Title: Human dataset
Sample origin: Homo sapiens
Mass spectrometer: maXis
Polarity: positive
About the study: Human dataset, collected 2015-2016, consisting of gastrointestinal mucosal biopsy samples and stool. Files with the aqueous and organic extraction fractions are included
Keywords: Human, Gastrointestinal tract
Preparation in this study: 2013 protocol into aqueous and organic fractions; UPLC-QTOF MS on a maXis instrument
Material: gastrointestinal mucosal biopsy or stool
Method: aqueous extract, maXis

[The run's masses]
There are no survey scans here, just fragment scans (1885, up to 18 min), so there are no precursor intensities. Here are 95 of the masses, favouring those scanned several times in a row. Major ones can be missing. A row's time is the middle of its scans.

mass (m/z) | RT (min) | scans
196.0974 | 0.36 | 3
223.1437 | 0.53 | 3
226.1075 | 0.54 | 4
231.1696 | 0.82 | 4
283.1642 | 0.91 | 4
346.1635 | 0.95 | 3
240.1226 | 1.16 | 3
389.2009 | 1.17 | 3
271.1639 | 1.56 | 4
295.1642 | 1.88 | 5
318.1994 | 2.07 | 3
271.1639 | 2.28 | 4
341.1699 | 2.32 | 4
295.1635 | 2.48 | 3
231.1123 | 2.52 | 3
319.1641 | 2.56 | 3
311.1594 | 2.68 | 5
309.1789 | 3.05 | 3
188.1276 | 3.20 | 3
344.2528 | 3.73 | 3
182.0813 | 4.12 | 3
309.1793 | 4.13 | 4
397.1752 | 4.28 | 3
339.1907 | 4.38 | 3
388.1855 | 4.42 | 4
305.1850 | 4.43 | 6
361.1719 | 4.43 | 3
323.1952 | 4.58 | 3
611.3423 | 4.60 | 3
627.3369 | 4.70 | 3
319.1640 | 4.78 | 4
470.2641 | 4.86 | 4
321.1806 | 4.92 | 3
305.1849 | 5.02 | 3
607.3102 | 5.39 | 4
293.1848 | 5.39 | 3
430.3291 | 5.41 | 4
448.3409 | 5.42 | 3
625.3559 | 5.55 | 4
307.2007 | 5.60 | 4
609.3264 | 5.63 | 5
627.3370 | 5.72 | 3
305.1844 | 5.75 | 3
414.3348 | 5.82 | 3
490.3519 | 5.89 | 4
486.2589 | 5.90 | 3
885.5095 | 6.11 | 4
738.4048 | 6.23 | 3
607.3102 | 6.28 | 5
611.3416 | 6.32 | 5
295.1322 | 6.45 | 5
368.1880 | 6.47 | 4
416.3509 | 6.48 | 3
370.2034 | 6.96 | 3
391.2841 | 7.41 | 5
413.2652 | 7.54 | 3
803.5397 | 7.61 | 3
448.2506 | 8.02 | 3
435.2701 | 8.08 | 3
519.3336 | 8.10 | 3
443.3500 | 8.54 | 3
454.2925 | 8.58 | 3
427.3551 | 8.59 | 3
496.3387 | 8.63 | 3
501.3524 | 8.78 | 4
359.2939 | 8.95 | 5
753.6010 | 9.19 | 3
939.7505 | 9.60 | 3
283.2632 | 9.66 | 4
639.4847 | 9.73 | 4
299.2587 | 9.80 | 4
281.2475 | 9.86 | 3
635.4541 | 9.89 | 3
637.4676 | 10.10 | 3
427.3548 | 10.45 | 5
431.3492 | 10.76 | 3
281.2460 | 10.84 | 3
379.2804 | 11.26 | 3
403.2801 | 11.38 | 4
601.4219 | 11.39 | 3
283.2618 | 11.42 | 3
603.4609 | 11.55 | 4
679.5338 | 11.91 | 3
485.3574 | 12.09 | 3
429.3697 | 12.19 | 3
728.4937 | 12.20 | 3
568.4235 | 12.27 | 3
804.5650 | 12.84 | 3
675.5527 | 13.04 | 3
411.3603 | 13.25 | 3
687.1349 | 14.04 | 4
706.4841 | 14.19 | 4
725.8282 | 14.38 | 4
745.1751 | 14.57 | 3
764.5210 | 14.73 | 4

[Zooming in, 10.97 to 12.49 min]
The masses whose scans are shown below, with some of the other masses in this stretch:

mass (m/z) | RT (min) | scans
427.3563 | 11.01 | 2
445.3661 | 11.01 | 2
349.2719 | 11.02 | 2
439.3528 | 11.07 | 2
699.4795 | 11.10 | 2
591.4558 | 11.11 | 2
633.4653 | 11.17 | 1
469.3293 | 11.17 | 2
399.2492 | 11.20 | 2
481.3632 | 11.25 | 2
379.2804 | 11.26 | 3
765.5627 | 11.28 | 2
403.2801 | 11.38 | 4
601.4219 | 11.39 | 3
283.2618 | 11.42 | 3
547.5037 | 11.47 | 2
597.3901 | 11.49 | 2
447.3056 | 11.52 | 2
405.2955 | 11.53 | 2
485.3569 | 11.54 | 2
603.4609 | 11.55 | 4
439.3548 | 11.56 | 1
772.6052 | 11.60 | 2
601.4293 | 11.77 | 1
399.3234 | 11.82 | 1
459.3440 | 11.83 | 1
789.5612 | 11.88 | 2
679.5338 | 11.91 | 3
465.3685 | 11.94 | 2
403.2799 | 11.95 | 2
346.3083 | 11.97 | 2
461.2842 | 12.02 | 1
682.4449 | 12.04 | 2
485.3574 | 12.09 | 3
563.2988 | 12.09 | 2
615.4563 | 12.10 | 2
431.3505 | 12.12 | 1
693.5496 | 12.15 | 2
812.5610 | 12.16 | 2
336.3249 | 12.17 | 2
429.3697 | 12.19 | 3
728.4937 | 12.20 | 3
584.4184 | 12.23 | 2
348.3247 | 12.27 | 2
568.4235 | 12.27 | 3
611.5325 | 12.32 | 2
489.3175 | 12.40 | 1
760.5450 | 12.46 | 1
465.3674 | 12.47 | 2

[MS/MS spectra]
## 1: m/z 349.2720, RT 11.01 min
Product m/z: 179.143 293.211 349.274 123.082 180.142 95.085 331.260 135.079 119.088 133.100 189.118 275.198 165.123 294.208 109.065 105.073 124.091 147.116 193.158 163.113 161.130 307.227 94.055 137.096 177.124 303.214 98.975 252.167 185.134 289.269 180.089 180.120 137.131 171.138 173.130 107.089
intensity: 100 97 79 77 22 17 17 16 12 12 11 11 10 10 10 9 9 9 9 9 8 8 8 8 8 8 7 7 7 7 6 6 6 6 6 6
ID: Likely formula C22H36O3 ([M+H]+, ion C22H37O3+). A better scan would help confirm this.
Chance of each structure for C22H36O3 [M+H]+: 12,15-Epoxy-13,14-dimethyleicosa-10,12,14-trienoic acid, CCCCCc1oc(C=CCCCCCCCCC(=O)O)c(C)c1C, p=0.45 | 10-(4-octylfuran-3-yl)dec-8-enoic acid, CCCCCCCCc1cocc1CC=CCCCCCCC(=O)O, p=0.04 | something else, p=0.51

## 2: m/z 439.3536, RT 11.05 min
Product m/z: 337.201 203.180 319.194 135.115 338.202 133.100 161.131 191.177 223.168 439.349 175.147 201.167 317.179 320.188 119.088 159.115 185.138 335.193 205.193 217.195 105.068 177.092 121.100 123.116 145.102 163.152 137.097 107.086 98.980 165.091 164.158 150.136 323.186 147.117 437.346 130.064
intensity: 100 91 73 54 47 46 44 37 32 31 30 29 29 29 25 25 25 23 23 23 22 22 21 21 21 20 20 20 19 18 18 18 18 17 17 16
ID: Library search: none. No formula scored well. Small ions: 147.117 C11H15+, 145.102 C11H13+, 137.097 C9H13O+, 123.116 C9H15+, 107.086 C8H11+.

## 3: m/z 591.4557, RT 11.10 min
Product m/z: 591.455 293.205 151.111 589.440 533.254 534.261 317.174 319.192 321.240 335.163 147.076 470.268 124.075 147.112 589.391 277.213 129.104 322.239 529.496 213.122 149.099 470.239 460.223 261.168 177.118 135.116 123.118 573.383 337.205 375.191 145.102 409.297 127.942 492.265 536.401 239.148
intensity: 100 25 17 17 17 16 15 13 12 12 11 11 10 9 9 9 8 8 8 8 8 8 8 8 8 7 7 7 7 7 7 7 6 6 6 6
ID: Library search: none. No formula scored well. Small ions: 147.076 C5H11N2O3+, 145.102 C11H13+.

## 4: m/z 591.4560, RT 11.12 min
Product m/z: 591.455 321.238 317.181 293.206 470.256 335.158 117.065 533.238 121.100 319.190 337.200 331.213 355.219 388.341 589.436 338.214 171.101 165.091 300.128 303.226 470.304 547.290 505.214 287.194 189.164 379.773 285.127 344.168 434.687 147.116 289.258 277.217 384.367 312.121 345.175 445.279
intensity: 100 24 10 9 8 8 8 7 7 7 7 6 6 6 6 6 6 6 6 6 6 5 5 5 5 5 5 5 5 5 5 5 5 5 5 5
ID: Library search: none. No formula scored well. Small ions: 147.116 C11H15+, 117.065 C4H9N2O2+.

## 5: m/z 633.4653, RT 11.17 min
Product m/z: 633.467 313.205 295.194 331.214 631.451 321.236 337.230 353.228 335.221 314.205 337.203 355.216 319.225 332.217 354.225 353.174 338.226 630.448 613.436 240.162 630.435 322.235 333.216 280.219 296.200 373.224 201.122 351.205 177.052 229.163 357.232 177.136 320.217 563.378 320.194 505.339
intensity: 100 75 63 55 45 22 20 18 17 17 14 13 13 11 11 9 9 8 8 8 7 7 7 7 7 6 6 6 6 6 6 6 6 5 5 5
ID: Ion formula probably C36H66NaO7+. The call may need more than this one scan.

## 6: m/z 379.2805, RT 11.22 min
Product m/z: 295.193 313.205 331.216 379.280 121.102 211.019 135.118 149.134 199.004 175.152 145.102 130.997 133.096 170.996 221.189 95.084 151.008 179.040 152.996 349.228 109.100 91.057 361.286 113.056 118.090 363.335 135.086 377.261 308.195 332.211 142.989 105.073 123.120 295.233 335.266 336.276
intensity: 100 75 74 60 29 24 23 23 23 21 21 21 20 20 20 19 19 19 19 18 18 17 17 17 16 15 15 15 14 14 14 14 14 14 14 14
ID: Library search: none. No formula scored well. Mass differences fit HNCO to 336.276. Small ions: 145.102 C11H13+, 133.096 C5H13N2O2+, 121.102 C9H13+.

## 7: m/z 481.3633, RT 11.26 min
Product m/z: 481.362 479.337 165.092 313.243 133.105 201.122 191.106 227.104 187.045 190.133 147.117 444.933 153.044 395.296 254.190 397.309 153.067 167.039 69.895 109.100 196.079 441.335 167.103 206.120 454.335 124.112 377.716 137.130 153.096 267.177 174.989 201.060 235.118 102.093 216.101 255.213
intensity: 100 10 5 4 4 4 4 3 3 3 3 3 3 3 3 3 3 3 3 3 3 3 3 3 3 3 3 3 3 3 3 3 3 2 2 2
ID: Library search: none. No formula scored well. Small ions: 147.117 C11H15+, 124.112 C8H14N+.

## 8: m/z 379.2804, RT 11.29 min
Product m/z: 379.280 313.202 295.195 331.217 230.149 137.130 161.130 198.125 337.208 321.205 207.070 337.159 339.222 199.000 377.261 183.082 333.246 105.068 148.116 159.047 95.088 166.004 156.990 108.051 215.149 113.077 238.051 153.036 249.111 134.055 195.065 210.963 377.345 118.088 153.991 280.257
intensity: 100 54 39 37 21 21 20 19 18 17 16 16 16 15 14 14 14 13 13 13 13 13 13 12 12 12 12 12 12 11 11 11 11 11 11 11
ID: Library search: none. No formula scored well.

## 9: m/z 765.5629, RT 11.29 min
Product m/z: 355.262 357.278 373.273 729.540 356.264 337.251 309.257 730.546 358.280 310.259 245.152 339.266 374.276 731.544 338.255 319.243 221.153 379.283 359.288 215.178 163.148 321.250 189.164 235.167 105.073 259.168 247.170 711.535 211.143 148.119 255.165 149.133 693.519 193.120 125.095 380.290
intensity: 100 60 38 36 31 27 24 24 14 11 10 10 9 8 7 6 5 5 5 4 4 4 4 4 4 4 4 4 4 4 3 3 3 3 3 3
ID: Ion formula probably C48H77O7+.
Chance of each structure for C48H76O7 [M+H]+: CC(CCC(=O)OC1CCC2(C)C(CCC3C2CC(O)C2(C)C(C(C)CCC(=O)O)CCC32)C1)C1CCC2C3CCC4CC(O)CCC4(C)C3CC(=O)C12C, p=0.24 | something else, p=0.76

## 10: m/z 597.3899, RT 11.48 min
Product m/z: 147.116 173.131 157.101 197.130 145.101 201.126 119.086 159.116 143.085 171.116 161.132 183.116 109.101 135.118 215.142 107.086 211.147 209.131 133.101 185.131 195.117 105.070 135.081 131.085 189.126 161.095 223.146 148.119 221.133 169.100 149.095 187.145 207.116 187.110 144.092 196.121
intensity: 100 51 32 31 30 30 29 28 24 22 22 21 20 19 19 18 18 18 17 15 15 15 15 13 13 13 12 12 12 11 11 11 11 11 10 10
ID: Composition C40H53O4+; not identified further.

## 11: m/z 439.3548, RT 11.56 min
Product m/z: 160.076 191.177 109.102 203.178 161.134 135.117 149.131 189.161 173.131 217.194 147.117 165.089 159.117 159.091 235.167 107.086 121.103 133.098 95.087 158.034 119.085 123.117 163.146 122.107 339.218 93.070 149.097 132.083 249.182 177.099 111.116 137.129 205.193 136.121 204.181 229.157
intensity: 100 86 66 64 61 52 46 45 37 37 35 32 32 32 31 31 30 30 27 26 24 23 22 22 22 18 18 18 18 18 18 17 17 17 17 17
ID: Composition C30H47O2+; not identified further.

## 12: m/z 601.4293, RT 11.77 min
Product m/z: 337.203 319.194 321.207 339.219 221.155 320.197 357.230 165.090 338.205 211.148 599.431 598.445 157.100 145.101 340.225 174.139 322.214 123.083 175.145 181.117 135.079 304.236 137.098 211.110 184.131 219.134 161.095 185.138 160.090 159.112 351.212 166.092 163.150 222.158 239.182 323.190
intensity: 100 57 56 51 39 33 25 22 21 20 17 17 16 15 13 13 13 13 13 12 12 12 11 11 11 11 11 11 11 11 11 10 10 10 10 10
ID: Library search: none. No formula scored well. Small ions: 157.100 C12H13+, 145.101 C11H13+.

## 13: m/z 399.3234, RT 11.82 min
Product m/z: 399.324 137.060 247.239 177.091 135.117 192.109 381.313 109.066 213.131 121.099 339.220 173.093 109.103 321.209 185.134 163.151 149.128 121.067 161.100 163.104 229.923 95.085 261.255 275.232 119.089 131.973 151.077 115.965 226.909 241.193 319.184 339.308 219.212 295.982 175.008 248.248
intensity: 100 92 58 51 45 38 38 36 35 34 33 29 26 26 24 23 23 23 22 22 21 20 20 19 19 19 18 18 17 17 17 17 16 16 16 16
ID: Composition C27H43O2+; not identified further. Some main peaks are unassigned, so the spectrum may be mixed.

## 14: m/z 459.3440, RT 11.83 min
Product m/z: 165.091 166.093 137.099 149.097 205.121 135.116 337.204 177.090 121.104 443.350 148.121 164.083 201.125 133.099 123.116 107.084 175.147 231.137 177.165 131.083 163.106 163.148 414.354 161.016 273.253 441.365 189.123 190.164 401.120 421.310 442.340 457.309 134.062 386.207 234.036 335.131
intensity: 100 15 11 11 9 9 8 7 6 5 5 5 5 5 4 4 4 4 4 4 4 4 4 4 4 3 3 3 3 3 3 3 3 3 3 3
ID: Likely formula C29H46O4 ([M+H]+, ion C29H47O4+).

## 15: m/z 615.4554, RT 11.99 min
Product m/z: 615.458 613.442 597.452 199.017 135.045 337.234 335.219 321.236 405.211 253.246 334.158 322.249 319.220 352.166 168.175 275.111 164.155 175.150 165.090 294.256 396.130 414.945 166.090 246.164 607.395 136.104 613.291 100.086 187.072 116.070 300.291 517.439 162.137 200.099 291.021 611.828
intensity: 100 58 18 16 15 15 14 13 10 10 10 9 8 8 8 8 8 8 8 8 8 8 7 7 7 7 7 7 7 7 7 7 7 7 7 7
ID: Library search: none. No formula scored well. Small ions: 168.175 C11H22N+, 116.070 C5H10NO2+.

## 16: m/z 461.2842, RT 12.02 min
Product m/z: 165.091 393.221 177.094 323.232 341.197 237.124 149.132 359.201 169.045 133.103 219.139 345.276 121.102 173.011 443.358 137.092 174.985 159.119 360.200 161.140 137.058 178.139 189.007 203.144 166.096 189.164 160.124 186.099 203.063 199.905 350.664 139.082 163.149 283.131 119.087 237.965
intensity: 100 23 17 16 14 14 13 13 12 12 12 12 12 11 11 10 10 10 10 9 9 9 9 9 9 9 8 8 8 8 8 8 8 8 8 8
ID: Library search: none. No formula scored well. Small ions: 161.140 C6H17N4O+, 149.132 C11H17+, 121.102 C9H13+.

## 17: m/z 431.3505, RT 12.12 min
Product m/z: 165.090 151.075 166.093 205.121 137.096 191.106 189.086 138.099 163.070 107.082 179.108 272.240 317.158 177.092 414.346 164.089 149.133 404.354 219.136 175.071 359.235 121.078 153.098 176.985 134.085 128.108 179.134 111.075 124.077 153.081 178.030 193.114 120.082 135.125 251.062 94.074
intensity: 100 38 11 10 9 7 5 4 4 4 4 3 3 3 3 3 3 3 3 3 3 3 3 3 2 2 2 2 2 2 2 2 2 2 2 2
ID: Ion formula probably C28H47O3+.

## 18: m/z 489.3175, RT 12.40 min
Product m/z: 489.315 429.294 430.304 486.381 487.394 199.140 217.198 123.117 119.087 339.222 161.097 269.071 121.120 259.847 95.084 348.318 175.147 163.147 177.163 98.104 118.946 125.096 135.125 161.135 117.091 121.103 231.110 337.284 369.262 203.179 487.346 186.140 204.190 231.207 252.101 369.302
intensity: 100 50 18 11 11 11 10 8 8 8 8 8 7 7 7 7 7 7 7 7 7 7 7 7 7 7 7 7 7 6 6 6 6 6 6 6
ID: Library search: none. No formula scored well. Small ions: 123.117 C9H15+.

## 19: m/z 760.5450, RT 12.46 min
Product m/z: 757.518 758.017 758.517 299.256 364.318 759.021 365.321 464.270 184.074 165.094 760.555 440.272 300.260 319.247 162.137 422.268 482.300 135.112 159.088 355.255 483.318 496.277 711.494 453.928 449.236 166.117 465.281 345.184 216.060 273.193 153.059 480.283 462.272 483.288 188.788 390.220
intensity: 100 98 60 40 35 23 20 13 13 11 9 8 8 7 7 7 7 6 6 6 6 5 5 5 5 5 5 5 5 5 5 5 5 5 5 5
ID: Ion formula probably C41H79NO9P+.

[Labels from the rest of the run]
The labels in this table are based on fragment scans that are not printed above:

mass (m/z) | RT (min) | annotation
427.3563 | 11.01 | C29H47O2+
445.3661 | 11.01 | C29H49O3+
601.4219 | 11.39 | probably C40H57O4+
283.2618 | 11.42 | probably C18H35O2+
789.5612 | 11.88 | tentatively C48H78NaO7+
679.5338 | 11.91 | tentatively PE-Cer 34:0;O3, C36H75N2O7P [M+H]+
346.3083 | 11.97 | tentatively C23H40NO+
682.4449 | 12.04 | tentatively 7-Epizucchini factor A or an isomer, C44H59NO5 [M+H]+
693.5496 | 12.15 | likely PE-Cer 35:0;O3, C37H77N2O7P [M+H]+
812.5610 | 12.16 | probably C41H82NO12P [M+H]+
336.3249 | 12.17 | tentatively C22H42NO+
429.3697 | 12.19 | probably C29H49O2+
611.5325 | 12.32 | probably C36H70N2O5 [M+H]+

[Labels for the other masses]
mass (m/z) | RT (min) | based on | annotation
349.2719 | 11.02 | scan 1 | probably C22H36O3 [M+H]+
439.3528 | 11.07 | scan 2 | unlabelled
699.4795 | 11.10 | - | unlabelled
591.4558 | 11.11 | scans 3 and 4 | unlabelled
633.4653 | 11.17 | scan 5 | tentatively C36H66NaO7+
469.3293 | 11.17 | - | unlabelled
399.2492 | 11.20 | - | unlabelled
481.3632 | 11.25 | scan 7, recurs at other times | unlabelled (perhaps background, or a peak's tail)
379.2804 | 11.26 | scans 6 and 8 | unlabelled
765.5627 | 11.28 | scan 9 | tentatively C48H77O7+
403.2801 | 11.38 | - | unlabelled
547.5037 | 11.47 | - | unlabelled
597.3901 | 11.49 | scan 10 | C40H53O4+
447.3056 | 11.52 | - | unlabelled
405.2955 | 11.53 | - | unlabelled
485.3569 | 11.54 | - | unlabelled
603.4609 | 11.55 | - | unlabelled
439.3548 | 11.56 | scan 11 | probably C30H47O2+
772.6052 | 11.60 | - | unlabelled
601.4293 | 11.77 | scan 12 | unlabelled
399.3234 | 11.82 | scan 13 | probably C27H43O2+ (the spectrum may be mixed)
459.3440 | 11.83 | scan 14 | probably C29H46O4 [M+H]+
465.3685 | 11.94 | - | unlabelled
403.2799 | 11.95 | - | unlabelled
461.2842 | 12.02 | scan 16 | unlabelled
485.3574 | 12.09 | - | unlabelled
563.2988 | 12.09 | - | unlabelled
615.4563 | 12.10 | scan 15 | unlabelled
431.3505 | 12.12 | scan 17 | tentatively C28H47O3+
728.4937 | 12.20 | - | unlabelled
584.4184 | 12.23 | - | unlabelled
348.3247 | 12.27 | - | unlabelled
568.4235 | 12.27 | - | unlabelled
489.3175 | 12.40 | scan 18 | unlabelled
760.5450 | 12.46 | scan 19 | tentatively C41H79NO9P+
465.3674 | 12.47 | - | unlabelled